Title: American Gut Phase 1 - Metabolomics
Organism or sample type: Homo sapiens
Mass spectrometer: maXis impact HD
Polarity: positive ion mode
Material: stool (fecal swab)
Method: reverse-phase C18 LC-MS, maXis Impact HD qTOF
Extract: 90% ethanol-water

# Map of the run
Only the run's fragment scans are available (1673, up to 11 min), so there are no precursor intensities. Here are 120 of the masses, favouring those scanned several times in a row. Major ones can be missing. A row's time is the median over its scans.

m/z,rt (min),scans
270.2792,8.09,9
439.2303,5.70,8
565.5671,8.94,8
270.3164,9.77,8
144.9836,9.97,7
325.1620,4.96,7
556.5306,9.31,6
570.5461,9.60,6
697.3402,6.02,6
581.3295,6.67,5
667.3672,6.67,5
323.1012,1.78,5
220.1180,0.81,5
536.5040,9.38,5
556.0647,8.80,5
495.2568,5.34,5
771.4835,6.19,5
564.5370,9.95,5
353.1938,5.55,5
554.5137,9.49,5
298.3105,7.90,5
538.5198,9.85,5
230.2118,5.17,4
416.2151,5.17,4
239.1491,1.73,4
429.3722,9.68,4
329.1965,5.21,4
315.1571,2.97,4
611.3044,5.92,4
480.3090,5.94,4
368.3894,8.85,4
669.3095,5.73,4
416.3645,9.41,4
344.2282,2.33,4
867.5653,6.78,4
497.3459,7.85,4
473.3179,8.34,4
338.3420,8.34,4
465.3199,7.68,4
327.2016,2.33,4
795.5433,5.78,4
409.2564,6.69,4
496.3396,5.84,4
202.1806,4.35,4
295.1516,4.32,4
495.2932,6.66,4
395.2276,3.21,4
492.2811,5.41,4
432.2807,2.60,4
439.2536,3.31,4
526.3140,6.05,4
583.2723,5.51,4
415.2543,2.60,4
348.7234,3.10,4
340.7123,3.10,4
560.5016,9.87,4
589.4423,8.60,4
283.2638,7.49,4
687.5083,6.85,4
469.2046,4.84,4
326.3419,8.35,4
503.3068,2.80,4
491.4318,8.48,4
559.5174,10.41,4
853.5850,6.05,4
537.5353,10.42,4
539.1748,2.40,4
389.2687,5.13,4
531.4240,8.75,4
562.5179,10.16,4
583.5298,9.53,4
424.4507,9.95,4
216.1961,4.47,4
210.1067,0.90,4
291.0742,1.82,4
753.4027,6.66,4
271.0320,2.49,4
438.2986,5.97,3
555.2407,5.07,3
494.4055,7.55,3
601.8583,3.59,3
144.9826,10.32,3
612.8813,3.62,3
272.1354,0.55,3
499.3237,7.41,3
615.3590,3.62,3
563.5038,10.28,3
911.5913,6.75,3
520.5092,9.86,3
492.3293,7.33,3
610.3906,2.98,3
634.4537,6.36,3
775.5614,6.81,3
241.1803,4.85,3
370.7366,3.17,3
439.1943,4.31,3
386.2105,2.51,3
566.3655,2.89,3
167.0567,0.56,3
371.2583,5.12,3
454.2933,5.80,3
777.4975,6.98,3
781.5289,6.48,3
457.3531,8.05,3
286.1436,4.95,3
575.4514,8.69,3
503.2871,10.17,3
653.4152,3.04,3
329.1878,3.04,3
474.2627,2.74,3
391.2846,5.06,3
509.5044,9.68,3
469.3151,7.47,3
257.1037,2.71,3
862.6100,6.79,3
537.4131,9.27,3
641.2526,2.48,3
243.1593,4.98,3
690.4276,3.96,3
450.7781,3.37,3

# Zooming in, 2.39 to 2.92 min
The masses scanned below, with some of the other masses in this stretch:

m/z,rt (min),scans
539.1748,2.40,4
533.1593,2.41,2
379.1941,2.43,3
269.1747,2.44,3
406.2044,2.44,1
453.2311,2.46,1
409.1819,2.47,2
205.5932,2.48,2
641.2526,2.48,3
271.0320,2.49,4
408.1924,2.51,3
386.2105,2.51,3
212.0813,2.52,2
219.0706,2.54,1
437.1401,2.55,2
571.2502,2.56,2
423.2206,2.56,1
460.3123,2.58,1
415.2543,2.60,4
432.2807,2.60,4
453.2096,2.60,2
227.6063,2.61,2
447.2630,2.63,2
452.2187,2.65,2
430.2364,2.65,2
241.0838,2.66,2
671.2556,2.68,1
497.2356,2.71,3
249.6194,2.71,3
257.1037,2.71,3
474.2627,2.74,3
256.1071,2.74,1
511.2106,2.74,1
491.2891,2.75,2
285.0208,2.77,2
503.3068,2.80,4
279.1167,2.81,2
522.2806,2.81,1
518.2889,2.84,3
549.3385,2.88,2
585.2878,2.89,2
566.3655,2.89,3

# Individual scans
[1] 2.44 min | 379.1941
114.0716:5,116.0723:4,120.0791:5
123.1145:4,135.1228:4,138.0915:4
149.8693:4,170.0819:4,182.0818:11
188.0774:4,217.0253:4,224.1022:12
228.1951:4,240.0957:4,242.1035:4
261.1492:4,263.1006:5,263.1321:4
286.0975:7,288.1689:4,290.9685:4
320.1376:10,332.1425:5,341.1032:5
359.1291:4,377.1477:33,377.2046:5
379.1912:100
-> Fragments with one fitting formula: 170.0819 C8H12NO3+.

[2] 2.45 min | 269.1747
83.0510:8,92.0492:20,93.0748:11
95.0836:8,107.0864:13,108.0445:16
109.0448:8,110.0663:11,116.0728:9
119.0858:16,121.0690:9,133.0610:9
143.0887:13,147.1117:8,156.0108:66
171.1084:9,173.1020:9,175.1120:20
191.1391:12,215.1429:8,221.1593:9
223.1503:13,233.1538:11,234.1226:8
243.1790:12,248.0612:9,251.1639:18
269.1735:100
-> Ion formula probably C15H25O4+.

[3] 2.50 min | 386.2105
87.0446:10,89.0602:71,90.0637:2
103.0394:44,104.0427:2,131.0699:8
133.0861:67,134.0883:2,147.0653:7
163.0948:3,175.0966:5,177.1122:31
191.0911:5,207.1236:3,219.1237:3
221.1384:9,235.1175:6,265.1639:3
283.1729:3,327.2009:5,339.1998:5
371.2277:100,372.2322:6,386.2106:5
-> Reads as magnesium adduct ion (MgC13H34N2O9+). Estimated probability 0.74.

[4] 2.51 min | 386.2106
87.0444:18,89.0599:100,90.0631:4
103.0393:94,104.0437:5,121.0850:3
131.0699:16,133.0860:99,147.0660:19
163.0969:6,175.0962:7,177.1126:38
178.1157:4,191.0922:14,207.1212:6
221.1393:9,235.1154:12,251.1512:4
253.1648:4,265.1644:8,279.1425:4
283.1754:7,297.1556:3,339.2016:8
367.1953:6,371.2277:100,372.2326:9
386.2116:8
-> Reads as magnesium adduct ion (MgC13H34N2O9+). Estimated probability 0.74.

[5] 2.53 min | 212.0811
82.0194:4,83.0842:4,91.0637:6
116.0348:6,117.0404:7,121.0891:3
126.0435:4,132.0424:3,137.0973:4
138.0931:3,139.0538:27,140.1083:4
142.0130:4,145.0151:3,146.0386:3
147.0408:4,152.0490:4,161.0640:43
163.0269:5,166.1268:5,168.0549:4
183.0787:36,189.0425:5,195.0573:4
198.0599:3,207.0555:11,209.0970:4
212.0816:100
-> Ion formula probably C12H10N3O+. This scan alone may not settle the call.

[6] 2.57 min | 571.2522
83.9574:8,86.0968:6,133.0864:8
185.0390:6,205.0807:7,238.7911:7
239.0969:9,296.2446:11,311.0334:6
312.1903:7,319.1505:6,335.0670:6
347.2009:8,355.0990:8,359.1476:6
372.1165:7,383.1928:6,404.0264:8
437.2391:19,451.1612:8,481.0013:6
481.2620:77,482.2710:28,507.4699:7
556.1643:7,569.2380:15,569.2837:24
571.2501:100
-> Ion formula probably C29H40NaO10+.

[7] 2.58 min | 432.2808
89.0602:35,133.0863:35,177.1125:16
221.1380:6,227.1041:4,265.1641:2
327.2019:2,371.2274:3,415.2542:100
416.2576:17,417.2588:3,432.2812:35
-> [M+NH4]+ of C18H38O10, probably Nonaethylene glycol, OCCOCCOCCOCCOCCOCCOCCOCCOCCO. Estimated probability 0.87. Class: Organooxygen compounds.
Ranked candidates for C18H38O10 [M+NH4]+: Nonaethylene glycol, OCCOCCOCCOCCOCCOCCOCCOCCOCCO: 87% | something else: 13%
Annotated peaks: m/z 432.2812 C18H42NO10+ precursor | m/z 415.2542 C18H39O10+ loss of NH3 | m/z 221.1380 C10H21O5+ (piece *CCOCCOCCOCCOCCO) | m/z 177.1125 C8H17O4+ (piece *CCOCCOCCOCCO) | m/z 89.0602 C4H9O2+ (piece *CCOCCO)

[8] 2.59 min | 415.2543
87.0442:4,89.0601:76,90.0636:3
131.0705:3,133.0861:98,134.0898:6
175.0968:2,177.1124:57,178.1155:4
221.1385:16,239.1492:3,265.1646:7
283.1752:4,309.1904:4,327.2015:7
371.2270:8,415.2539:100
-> Appears at about the same time as scan 7, and together they fit one molecule, C18H38O10, as [M+NH4]+ there and [M+H]+ here. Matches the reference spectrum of Nonaethylene glycol. Formula C18H38O10, ion [M+H]+, structure OCCOCCOCCOCCOCCOCCOCCOCCOCCO. (Organic oxygen compounds > Organooxygen compounds).
Annotated peaks: m/z 415.2539 C18H39O10+ precursor | m/z 371.2270 C16H35O9+ loss of C2H4O | m/z 327.2015 C14H31O8+ (piece *OCCOCCOCCOCCOCCOCCOCCO) | m/z 309.1904 C14H29O7+ (piece *CCOCCOCCOCCOCCOCCOCCO) | m/z 283.1752 C12H27O7+ (piece *OCCOCCOCCOCCOCCOCCO) | m/z 265.1646 C12H25O6+ (piece *CCOCCOCCOCCOCCOCCO) | m/z 239.1492 C10H23O6+ (piece *OCCOCCOCCOCCOCCO) | m/z 221.1385 C10H21O5+ (piece *CCOCCOCCOCCOCCO) | m/z 177.1124 C8H17O4+ (piece *CCOCCOCCOCCO) | m/z 175.0968 C8H15O4+ | m/z 131.0705 C6H11O3+ | m/z 89.0601 C4H9O2+ (piece *CCOCCO) | m/z 87.0442 C4H7O2+

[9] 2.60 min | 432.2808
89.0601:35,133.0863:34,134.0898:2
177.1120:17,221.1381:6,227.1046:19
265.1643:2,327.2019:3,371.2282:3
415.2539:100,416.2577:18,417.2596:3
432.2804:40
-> [M+NH4]+ of C18H38O10, probably Nonaethylene glycol, OCCOCCOCCOCCOCCOCCOCCOCCOCCO. Estimated probability 0.87. Class: Organooxygen compounds.
Ranked candidates for C18H38O10 [M+NH4]+: Nonaethylene glycol, OCCOCCOCCOCCOCCOCCOCCOCCOCCO: 87% | something else: 13%
Annotated peaks: m/z 432.2804 C18H42NO10+ precursor | m/z 415.2539 C18H39O10+ loss of NH3 | m/z 221.1381 C10H21O5+ (piece *CCOCCOCCOCCOCCO) | m/z 177.1120 C8H17O4+ (piece *CCOCCOCCOCCO) | m/z 89.0601 C4H9O2+ (piece *CCOCCO)

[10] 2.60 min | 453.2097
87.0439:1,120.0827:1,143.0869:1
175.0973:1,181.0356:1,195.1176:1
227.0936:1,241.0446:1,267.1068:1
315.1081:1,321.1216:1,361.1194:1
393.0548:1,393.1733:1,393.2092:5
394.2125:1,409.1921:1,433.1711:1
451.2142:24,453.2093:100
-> Comes out with scan 7, and the two masses fit one molecule, C18H38O10, as [M+NH4]+ there and [M+K]+ here. That would make the ion C18H38KO10+.

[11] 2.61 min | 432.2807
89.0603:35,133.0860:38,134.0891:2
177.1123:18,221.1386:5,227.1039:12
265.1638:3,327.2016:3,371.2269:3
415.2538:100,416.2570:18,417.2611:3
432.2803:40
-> [M+NH4]+ of C18H38O10, probably Nonaethylene glycol, OCCOCCOCCOCCOCCOCCOCCOCCOCCO. Estimated probability 0.87. Class: Organooxygen compounds.
Ranked candidates for C18H38O10 [M+NH4]+: Nonaethylene glycol, OCCOCCOCCOCCOCCOCCOCCOCCOCCO: 87% | something else: 13%
Annotated peaks: m/z 432.2803 C18H42NO10+ precursor | m/z 415.2538 C18H39O10+ loss of NH3 | m/z 221.1386 C10H21O5+ (piece *CCOCCOCCOCCOCCO) | m/z 177.1123 C8H17O4+ (piece *CCOCCOCCOCCO) | m/z 89.0603 C4H9O2+ (piece *CCOCCO)

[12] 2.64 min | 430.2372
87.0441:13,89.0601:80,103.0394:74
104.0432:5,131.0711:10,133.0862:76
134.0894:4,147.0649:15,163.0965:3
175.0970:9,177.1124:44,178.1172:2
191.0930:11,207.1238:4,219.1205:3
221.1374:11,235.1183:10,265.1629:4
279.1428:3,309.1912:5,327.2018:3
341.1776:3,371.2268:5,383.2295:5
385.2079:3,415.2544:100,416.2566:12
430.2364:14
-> Fragments with one fitting formula: 131.0711 C6H11O3+, 103.0394 C4H7O3+, 89.0601 C4H9O2+, 87.0441 C4H7O2+.

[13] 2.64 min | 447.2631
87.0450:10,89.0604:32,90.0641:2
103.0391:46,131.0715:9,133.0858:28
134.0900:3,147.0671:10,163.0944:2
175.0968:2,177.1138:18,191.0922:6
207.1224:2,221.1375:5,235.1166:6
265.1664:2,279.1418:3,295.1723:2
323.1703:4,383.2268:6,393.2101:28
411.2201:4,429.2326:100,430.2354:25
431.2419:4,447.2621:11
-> Fragments with one fitting formula: 131.0715 C6H11O3+, 103.0391 C4H7O3+, 89.0604 C4H9O2+, 87.0450 C4H7O2+. Ranked ion formulas (unconfirmed): C20H39N4O5S+ 0.41.

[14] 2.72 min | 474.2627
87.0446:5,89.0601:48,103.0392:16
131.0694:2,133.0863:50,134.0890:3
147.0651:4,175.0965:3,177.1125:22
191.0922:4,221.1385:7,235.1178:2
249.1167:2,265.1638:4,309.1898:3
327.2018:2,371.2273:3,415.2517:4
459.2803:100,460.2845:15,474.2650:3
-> Fragments with one fitting formula: 103.0392 C4H7O3+, 89.0601 C4H9O2+, 87.0446 C4H7O2+.

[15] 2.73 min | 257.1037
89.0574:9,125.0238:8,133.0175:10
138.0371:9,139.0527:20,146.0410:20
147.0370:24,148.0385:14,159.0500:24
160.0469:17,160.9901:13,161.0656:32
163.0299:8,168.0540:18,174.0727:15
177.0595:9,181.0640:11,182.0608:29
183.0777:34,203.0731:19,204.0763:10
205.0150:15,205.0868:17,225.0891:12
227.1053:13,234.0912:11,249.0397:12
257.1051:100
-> Losses from the precursor: 3 H2O to 203.0731. Fragments with one fitting formula: 125.0238 C6H5O3+.

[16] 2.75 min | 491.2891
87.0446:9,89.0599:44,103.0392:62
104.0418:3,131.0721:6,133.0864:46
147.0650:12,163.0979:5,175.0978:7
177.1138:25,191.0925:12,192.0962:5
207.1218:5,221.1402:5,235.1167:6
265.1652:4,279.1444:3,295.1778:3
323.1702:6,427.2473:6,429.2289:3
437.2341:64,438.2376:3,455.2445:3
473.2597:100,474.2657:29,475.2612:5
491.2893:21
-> Ion formula probably C28H44O5P+. The call may need more than this one scan.

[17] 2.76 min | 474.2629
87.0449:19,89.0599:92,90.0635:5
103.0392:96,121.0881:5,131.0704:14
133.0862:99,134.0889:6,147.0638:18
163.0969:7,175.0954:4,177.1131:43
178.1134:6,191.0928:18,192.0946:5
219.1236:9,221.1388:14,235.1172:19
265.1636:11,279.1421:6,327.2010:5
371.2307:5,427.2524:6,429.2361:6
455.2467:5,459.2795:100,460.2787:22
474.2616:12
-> Fragments with one fitting formula: 103.0392 C4H7O3+, 89.0599 C4H9O2+, 87.0449 C4H7O2+.

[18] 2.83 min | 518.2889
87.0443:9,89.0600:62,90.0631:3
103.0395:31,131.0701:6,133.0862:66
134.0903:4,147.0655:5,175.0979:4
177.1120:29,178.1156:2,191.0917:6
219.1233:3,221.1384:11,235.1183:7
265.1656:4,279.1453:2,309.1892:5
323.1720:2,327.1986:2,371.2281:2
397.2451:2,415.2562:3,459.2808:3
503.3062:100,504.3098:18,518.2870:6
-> Fragments with one fitting formula: 103.0395 C4H7O3+, 89.0600 C4H9O2+, 87.0443 C4H7O2+.

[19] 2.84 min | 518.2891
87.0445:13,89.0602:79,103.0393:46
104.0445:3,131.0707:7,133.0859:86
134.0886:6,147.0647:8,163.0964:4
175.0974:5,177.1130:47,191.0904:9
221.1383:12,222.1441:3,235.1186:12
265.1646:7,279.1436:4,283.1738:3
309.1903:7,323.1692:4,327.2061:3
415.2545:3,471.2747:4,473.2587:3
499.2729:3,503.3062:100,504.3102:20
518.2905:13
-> Fragments with one fitting formula: 103.0393 C4H7O3+, 89.0602 C4H9O2+, 87.0445 C4H7O2+.

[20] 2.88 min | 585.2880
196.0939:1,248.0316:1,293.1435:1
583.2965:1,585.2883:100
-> Ion formula probably C24H50KO13+. This scan alone may not settle the call.

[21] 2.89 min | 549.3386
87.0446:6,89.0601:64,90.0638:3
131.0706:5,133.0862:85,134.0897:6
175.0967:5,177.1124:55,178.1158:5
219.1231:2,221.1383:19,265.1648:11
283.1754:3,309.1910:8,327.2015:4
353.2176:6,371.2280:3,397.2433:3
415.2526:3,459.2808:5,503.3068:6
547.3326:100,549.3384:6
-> Fragments with one fitting formula: 89.0601 C4H9O2+, 87.0446 C4H7O2+.

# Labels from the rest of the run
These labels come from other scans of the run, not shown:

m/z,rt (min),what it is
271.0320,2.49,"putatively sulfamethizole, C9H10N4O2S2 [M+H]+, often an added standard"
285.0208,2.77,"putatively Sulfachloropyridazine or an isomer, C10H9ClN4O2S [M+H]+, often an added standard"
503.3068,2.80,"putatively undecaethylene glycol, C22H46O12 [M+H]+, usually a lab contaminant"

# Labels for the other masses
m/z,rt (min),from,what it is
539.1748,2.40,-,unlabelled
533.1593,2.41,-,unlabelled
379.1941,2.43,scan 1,unlabelled
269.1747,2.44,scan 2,tentatively C15H25O4+
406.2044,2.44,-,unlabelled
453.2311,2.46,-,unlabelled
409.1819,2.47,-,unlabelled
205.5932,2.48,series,"probably an ethoxylated polymer, one of a series with steps of C2H4O"
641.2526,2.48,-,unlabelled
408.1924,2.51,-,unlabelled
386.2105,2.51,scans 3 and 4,probably a magnesium adduct ion
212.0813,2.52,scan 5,tentatively C12H10N3O+
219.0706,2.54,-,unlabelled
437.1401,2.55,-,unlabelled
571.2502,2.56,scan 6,tentatively C29H40NaO10+
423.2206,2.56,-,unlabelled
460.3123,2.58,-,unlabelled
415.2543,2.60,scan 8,"putatively Nonaethylene glycol, C18H38O10 [M+H]+, usually a lab contaminant"
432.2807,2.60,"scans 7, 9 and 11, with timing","probably [M+NH4]+ of the molecule that gives 415.2543 (putatively Nonaethylene glycol), usually a lab contaminant"
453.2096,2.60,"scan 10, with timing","probably [M+K]+ of the molecule that gives 415.2543 (putatively Nonaethylene glycol), usually a lab contaminant"
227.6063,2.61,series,"probably an ethoxylated polymer, one of a series with steps of C2H4O"
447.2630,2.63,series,"probably an ethoxylated polymer, one of a series with steps of C2H4O"
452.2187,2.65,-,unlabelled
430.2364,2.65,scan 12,unlabelled
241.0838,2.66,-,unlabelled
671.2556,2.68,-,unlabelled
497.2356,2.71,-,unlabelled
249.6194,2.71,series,"probably an ethoxylated polymer, one of a series with steps of C2H4O"
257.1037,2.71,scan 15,unlabelled
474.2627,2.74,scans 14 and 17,unlabelled
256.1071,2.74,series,"probably an ethoxylated polymer, one of a series with steps of C2H4O"
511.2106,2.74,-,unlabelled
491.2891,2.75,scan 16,"tentatively C28H44O5P+, in a PEG-type series, so probably a contaminant"
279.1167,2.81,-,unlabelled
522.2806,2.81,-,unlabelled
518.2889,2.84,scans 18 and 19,unlabelled
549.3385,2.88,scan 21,unlabelled
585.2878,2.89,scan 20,tentatively C24H50KO13+
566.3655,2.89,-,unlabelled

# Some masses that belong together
- At 2.60 min, 3 masses probably come from one molecule, putatively Nonaethylene glycol (C18H38O10), usually a lab contaminant: 415.2543 [M+H]+, 432.2807 [M+NH4]+ and 453.2096 [M+K]+.